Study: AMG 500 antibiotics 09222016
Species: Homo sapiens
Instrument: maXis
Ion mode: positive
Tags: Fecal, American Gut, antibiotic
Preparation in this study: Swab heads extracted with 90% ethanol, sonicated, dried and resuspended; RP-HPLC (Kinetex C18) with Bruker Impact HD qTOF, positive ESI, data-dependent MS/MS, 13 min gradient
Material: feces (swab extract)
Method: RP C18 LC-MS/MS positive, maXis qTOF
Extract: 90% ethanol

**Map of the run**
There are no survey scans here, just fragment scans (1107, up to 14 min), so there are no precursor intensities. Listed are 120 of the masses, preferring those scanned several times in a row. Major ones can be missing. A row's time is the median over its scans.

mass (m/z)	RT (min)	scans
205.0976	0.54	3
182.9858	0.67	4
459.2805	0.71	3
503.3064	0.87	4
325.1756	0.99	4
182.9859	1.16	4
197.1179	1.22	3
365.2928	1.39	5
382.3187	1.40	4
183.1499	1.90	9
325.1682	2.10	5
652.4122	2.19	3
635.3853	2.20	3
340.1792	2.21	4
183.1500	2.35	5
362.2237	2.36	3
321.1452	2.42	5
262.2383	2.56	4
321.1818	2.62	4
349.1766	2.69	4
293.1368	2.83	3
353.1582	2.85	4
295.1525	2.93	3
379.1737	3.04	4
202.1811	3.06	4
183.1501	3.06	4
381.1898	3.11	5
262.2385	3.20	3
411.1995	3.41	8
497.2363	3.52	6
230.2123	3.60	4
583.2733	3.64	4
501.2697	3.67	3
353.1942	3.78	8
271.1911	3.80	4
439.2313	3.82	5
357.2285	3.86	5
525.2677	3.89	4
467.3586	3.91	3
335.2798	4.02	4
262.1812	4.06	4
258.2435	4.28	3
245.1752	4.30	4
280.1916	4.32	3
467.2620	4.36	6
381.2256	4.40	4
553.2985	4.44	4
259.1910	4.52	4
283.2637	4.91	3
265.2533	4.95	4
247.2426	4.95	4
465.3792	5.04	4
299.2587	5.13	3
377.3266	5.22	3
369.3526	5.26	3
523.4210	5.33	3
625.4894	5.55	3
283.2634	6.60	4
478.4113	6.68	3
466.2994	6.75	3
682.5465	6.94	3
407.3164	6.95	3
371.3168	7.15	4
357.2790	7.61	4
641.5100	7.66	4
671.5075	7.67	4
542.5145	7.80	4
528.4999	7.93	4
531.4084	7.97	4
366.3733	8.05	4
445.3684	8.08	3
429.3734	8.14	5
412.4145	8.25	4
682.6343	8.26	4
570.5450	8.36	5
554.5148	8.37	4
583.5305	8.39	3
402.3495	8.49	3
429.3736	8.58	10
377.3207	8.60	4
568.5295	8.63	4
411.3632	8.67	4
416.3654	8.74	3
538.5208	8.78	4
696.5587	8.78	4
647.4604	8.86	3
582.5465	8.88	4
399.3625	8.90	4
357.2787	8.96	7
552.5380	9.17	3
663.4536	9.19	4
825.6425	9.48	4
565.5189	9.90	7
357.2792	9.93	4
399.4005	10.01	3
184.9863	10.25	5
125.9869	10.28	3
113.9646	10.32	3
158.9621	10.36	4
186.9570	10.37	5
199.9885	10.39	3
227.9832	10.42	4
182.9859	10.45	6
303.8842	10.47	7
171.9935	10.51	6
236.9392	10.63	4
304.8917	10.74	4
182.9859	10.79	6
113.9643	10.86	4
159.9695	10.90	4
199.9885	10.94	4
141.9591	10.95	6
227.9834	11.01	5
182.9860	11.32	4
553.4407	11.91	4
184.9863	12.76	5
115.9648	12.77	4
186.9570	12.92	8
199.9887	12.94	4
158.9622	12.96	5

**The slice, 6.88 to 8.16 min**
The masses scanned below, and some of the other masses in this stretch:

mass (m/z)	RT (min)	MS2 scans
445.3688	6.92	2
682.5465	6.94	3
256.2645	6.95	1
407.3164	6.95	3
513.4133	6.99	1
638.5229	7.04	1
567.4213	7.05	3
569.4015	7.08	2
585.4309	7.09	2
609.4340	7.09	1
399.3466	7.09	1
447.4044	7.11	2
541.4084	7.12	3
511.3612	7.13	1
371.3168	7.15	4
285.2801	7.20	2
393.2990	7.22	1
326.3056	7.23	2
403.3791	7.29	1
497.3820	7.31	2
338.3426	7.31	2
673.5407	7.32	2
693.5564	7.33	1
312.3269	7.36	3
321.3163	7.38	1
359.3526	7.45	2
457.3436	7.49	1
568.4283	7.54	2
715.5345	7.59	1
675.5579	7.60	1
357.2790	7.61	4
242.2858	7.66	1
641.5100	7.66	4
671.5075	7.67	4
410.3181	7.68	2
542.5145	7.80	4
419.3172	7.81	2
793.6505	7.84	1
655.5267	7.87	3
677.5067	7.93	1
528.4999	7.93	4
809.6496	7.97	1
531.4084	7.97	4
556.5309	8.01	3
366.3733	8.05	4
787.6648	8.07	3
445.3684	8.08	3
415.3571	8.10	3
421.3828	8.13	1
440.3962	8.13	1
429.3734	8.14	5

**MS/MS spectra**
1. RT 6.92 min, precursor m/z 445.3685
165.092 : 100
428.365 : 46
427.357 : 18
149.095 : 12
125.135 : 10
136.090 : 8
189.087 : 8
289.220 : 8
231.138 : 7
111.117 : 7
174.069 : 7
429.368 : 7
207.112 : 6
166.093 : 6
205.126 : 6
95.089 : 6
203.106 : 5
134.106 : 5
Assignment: Ion C29H49O3+, likely [M+H]+ of C29H48O3; structure open. Class: Prenol lipids.
Annotated peaks: 111.117 C8H15+ | 165.092 C10H13O2+ | 231.138 C15H19O2+ | 427.357 C29H47O2+ (loss of H2O) | 428.365 C29H48O2+•

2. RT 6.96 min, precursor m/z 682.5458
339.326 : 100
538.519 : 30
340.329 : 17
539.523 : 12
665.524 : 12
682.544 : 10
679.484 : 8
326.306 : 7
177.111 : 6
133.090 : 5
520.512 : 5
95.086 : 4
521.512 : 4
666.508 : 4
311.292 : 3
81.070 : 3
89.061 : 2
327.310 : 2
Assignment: Best ion formula, uncertain: C36H76NO10+.
Annotated peaks: 326.306 C20H40NO2+ | 339.326 C22H43O2+ | 520.512 C34H66NO2+ | 538.519 C34H68NO3+ | 665.524 C36H73O10+ (loss of NH3) | 682.544 precursor

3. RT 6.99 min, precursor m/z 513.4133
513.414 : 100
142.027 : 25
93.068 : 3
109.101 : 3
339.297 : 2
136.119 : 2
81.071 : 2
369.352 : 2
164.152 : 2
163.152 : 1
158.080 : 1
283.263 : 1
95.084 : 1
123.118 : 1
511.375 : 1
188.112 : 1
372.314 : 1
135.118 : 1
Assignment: Best ion formula, uncertain: C28H58NaO6+. Another ion of the same compound would help confirm this.

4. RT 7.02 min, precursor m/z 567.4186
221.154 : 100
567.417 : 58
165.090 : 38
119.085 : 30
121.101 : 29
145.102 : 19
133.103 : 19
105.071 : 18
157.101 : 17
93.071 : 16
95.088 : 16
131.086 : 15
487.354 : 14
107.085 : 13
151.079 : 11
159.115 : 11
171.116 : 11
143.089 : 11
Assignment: Small ions: 145.102 C11H13+, 131.086 C10H11+, 121.101 C9H13+, 105.071 C8H9+, 93.071 C7H9+.

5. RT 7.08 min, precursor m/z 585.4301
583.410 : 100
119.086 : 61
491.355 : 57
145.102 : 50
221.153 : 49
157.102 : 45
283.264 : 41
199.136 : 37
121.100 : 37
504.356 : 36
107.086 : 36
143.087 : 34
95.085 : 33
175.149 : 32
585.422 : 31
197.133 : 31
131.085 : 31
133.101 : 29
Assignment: Ion C40H57O3+, likely [M+H]+ of C40H56O3; structure open. Class: Prenol lipids.
Annotated peaks: 95.085 C7H11+ | 107.086 C8H11+ | 119.086 C9H11+ | 131.085 C10H11+ | 133.101 C10H13+ | 143.087 C11H11+ | 145.102 C11H13+ | 157.102 C12H13+ | 175.149 C13H19+ | 197.133 C15H17+ | 283.264 C18H35O2+ | 491.355 C33H47O3+ (loss of C7H10)

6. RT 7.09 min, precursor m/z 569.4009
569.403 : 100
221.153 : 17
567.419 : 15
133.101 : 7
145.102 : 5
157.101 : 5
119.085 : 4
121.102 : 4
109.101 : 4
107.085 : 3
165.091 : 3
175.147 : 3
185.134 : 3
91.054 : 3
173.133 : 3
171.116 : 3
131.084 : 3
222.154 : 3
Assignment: Small ions: 173.133 C13H17+, 145.102 C11H13+, 133.101 C10H13+, 121.102 C9H13+, 107.085 C8H11+.

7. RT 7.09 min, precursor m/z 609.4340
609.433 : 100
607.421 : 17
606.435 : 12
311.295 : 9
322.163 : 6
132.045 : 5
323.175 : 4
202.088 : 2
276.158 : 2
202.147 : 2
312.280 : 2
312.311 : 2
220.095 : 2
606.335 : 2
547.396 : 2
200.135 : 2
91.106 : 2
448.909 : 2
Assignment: No confident match or formula.

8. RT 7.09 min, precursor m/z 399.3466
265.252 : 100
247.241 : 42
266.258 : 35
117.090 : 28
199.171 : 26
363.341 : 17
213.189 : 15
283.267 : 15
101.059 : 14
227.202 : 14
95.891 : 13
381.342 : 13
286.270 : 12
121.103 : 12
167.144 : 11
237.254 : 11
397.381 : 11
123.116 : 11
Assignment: Best ion formula, uncertain: C24H47O4+.

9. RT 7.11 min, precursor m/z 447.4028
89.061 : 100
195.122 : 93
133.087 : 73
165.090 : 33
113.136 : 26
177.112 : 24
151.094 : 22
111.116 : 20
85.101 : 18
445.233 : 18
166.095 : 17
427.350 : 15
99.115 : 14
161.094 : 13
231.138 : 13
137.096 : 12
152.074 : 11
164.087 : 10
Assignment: Best ion formula, uncertain: C26H55O5+. This scan alone may not settle the call.

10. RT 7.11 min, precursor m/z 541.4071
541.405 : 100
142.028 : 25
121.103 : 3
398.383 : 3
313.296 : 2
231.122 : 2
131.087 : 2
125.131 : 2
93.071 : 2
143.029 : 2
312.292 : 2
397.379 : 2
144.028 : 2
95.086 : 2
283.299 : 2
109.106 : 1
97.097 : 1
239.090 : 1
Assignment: Small ions: 131.087 C10H11+, 121.103 C9H13+, 95.086 C7H11+, 93.071 C7H9+.

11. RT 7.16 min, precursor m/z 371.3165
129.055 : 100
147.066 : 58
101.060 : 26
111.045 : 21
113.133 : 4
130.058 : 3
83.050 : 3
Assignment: [M+H]+ of Di(2-ethylhexyl) adipate (C22H42O4); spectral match. CCCCC(CC)COC(=O)CCCCC(=O)OCC(CC)CCCC.
Annotated peaks: 101.060 C5H9O2+ | 111.045 C6H7O2+ | 129.055 C6H9O3+ | 147.066 C6H11O4+

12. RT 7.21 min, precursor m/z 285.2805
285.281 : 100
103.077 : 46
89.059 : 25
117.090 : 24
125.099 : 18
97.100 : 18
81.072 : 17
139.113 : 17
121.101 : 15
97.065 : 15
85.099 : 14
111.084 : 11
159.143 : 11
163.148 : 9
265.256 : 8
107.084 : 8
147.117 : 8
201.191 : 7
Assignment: Tentatively Methyl heptadecanoate, CCCCCCCCCCCCCCCCC(=O)OC or a related isomer (C18H36O2, [M+H]+).

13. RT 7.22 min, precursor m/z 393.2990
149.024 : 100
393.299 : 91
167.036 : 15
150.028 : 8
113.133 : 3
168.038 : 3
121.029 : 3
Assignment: Comes out with scan 11, and the two masses fit one molecule, C22H42O4, as [M+H]+ there and [M+Na]+ here. So this ion is probably C22H42NaO4+.

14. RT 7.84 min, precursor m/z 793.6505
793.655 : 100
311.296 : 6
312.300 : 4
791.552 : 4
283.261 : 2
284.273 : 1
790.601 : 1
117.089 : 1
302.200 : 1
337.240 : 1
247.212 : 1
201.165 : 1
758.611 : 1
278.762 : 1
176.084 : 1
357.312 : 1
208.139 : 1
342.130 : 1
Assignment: Unassigned.

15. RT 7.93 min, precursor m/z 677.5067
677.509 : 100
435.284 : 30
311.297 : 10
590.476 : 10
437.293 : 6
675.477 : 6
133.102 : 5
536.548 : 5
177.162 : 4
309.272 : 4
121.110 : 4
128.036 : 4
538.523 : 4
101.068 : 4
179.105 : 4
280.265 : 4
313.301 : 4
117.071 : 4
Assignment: Tentatively NAGlySer 15:0/17:0, CCCCCCCCCCCCCCC(=O)OC(CCCCCCCC)CCCCCCCC(=O)NCC(=O)NC(CO)C(=O)O or a related isomer (C37H70N2O7, [M+Na]+). Another ion of the same compound would help confirm this.
Annotated peaks: 117.071 C9H9+ | 133.102 C10H13+ | 179.105 C9H16NaO2+ | 280.265 C18H34NO+ | 311.297 C20H39O2+ | 435.284 C22H40N2NaO5+ | 437.293 C25H41O6+ | 538.523 C34H68NO3+ | 590.476 C34H65NNaO5+ (loss of C3H5NO2) | 677.509 precursor

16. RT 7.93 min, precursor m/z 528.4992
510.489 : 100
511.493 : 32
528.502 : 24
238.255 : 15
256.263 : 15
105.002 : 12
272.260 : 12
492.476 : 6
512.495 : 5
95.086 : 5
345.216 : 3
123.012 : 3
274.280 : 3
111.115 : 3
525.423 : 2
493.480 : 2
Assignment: Tentatively the lipid Cer 32:0;O3 (C32H65NO4, [M+H]+). This scan alone may not settle the call.
Annotated peaks: 95.086 C7H11+ | 238.255 C16H32N+ | 256.263 C16H34NO+ | 272.260 C16H34NO2+ | 510.489 C32H64NO3+ (loss of H2O) | 528.502 precursor

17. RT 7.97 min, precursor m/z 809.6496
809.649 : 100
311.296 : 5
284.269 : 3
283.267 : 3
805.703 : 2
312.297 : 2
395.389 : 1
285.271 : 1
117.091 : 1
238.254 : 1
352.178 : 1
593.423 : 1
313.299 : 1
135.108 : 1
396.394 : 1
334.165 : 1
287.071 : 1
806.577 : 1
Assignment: Best ion formula, uncertain: C46H90NaO9+. Another ion of the same compound would help confirm this.

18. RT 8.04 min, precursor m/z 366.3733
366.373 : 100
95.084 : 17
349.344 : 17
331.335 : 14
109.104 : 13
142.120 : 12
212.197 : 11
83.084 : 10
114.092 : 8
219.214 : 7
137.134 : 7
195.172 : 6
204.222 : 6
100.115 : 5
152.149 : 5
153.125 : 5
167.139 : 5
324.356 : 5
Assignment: Best ion formula, uncertain: C24H48NO+.

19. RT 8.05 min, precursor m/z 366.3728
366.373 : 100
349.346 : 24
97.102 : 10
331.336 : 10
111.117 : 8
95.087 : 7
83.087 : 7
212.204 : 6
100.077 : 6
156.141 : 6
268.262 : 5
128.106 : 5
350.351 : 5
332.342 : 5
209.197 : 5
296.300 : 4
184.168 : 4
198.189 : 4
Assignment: The ion is C24H48NO+. This scan alone may not settle the call.

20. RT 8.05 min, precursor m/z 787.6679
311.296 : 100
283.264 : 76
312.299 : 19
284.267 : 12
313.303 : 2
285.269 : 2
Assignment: Tentatively CCCCCCCCCCCCCCCCCC(=O)OCCOCCOCCOCCOCCOCCOC(=O)CCCCCCCCCCCCCCC or a related isomer (C46H90O9, [M+H]+).
Annotated peaks: 283.264 C18H35O2+ | 311.296 C20H39O2+

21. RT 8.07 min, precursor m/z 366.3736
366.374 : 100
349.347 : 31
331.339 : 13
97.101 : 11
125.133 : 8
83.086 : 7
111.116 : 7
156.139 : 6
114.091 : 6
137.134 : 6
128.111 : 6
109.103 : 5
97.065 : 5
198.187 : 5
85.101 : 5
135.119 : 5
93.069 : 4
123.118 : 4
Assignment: Tentatively the lipid FA 24:1 amide (C24H47NO, [M+H]+).
Annotated peaks: 83.086 C6H11+ | 85.101 C6H13+ | 93.069 C7H9+ | 97.065 C6H9O+ | 97.101 C7H13+ | 109.103 C8H13+ | 114.091 C6H12NO+ | 125.133 C9H17+ | 156.139 C9H18NO+ | 198.187 C12H24NO+ | 331.339 C24H43+ (loss of H2O + NH3) | 349.347 C24H45O+ (loss of NH3) | 366.374 precursor

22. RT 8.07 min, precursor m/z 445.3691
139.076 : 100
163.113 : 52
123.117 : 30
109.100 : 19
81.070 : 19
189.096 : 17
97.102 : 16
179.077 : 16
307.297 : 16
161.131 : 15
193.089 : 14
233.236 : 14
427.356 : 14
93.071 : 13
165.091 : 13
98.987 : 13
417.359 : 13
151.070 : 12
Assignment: Best ion formula, uncertain: C29H49O3+.
Annotated peaks: 81.070 C6H9+ | 93.071 C7H9+ | 97.102 C7H13+ | 123.117 C9H15+ | 139.076 C8H11O2+ | 163.113 C11H15O+ | 165.091 C10H13O2+

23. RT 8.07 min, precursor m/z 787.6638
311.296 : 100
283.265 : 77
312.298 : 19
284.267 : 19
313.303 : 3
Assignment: Tentatively CCCCCCCCCCCCCCCCCC(=O)OCCOCCOCCOCCOCCOCCOC(=O)CCCCCCCCCCCCCCC or a related isomer (C46H90O9, [M+H]+).
Annotated peaks: 283.265 C18H35O2+ | 311.296 C20H39O2+

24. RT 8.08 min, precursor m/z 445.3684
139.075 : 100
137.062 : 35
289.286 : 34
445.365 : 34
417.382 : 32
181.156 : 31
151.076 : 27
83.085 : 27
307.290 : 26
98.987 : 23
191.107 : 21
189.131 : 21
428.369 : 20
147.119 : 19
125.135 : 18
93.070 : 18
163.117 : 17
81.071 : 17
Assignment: Best ion formula, uncertain: C29H49O3+.

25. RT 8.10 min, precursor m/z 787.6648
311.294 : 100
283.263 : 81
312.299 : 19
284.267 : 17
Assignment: Tentatively CCCCCCCCCCCCCCCCCC(=O)OCCOCCOCCOCCOCCOCCOC(=O)CCCCCCCCCCCCCCC or a related isomer (C46H90O9, [M+H]+).
Annotated peaks: 283.263 C18H35O2+ | 311.294 C20H39O2+

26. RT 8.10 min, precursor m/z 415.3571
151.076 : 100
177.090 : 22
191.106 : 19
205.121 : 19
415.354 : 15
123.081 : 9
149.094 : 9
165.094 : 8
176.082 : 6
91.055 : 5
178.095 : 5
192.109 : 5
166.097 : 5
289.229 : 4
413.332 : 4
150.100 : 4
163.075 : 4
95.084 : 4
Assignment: Best ion formula, uncertain: C28H47O2+. This scan alone may not settle the call.
Structure candidates for C28H46O2 [M+H]+, most likely first: CC(=CCCC1(C)CCc2cc(O)c(C)c(C)c2O1)CCCC(C)CCCC(C)C 0.11 | CC(C)=CCCC(C)CCCC(C)CCCC1(C)CCc2cc(O)c(C)c(C)c2O1 0.11 | CC(=CCCC(C)CCCC1(C)CCc2cc(O)c(C)c(C)c2O1)CCCC(C)C 0.11 | CC(=CCCC(C)CCCC1(C)CCc2c(C)c(O)cc(C)c2O1)CCCC(C)C 0.06 | dehydro-gamma-tocopherol, Cc1c(O)cc2c(c1C)OC(C)(CCCC(C)CCCC(C)CCCC(C)C)C=C2 0.05 | not listed 0.56
Annotated peaks: 91.055 C7H7+ | 123.081 C8H11O+ | 151.076 C9H11O2+ | 191.106 C12H15O2+

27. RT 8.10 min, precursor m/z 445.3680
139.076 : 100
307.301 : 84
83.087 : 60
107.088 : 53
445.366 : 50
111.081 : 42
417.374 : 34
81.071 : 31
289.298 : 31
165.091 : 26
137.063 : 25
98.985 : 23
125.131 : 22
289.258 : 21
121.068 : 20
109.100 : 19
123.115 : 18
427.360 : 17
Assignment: Losses from the precursor: H2O to 427.360, CO to 417.374. Tentative formulas, best first: C29H49O3+ 0.93. Assuming C29H49O3+: fragments: 427.360 C29H47O2+, 417.374 C28H49O2+, 307.301 C21H39O+, 165.091 C10H13O2+, 139.076 C8H11O2+, 111.081 C7H11O+, 83.087 C6H11+, 81.071 C6H9+.

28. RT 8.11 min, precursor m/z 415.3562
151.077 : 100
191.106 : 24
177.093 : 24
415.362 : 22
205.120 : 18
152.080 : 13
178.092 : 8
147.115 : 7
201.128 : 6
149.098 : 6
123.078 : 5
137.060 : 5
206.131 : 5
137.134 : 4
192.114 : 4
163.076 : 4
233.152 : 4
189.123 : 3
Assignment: Best ion formula, uncertain: C28H47O2+. Class: Prenol lipids.
Structure candidates for C28H46O2 [M+H]+, most likely first: CC(C)=CCCC(C)CCCC(C)CCCC1(C)CCc2cc(O)c(C)c(C)c2O1 0.28 | CC(C)=CCCC(C)CCCC(C)CCCC1(C)CCc2c(C)c(O)cc(C)c2O1 0.13 | not listed 0.59
Annotated peaks: 137.060 C8H9O2+ | 149.098 C10H13O+ | 151.077 C9H11O2+ | 191.106 C12H15O2+ | 201.128 C14H17O+ | 415.362 precursor

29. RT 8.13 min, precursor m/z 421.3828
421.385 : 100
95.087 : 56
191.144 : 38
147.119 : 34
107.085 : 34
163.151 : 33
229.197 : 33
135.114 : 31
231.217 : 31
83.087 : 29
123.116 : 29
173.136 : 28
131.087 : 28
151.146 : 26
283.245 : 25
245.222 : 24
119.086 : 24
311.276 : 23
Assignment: Small ions: 119.086 C9H11+, 107.085 C8H11+, 83.087 C6H11+.

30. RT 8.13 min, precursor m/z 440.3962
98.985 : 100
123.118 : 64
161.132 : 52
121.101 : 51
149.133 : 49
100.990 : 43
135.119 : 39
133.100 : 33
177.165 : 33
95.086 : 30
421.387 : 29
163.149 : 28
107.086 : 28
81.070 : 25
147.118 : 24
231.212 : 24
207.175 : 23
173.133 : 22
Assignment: Small ions: 173.133 C13H17+, 163.149 C12H19+, 149.133 C11H17+, 147.118 C11H15+, 123.118 C9H15+, 121.101 C9H13+, 107.086 C8H11+, 95.086 C7H11+, 81.070 C6H9+.

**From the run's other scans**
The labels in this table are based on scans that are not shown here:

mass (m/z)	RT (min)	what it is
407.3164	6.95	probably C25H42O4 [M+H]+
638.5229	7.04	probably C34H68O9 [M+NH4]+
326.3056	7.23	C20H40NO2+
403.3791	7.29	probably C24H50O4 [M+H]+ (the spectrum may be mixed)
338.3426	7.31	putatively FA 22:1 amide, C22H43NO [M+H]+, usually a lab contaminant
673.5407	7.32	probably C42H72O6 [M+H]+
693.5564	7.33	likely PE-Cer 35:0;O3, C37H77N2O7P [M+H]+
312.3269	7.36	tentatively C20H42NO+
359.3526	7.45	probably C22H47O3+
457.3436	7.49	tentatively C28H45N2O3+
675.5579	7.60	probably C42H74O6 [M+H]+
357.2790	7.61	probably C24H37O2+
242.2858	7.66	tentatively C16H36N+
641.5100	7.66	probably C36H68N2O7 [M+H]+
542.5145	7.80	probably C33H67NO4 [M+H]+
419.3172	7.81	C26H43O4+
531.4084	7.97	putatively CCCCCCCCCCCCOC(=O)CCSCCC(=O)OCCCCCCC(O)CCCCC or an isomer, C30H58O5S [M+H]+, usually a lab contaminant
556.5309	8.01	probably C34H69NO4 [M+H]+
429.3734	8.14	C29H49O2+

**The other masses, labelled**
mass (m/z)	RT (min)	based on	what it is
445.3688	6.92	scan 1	probably C29H48O3 [M+H]+
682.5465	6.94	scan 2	tentatively C36H76NO10+
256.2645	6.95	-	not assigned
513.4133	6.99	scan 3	tentatively C28H58NaO6+
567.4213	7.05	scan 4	not assigned
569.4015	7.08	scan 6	not assigned
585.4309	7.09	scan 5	probably C40H56O3 [M+H]+
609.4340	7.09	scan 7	not assigned
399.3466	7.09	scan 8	tentatively C24H47O4+
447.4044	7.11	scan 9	tentatively C26H55O5+
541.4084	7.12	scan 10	not assigned
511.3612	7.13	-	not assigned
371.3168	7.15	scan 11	putatively Di(2-ethylhexyl) adipate, C22H42O4 [M+H]+, usually a lab contaminant
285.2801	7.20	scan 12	tentatively Methyl heptadecanoate or an isomer, C18H36O2 [M+H]+, often an added standard
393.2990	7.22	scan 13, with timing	probably [M+Na]+ of the molecule that gives 371.3168 (putatively Di(2-ethylhexyl) adipate), usually a lab contaminant
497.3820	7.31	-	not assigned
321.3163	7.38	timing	probably [M+H-NH3]+ of the molecule that gives 338.3426 (putatively FA 22:1 amide), usually a lab contaminant
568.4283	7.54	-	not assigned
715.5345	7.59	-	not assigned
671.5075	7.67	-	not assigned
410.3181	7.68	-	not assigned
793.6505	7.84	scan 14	not assigned
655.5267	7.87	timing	probably [M+H]+ of the molecule that gives 677.5067 (tentatively NAGlySer 15:0/17:0 or an isomer)
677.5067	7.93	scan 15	tentatively NAGlySer 15:0/17:0 or an isomer, C37H70N2O7 [M+Na]+
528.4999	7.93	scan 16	tentatively Cer 32:0;O3, C32H65NO4 [M+H]+
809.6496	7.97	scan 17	tentatively C46H90NaO9+
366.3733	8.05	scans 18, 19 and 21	tentatively FA 24:1 amide, C24H47NO [M+H]+, usually a lab contaminant
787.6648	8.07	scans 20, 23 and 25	tentatively CCCCCCCCCCCCCCCCCC(=O)OCCOCCOCCOCCOCCOCCOC(=O)CCCCCCCCCCCCCCC or an isomer, C46H90O9 [M+H]+, usually a lab contaminant
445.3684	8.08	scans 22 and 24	tentatively C29H49O3+
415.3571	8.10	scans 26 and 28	tentatively C28H47O2+
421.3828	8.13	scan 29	not assigned
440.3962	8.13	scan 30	not assigned

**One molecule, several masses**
- At 7.15 min, 2 masses probably come from one molecule, putatively Di(2-ethylhexyl) adipate (C22H42O4), usually a lab contaminant: 371.3168 [M+H]+ and 393.2990 [M+Na]+.
- At 7.31 min, 2 masses probably come from one molecule, putatively FA 22:1 amide (C22H43NO), usually a lab contaminant: 338.3426 [M+H]+ and 321.3163 [M+H-NH3]+.
- At 7.93 min, 2 masses probably come from one molecule, tentatively NAGlySer 15:0/17:0 or an isomer (C37H70N2O7): 677.5067 [M+Na]+ and 655.5267 [M+H]+.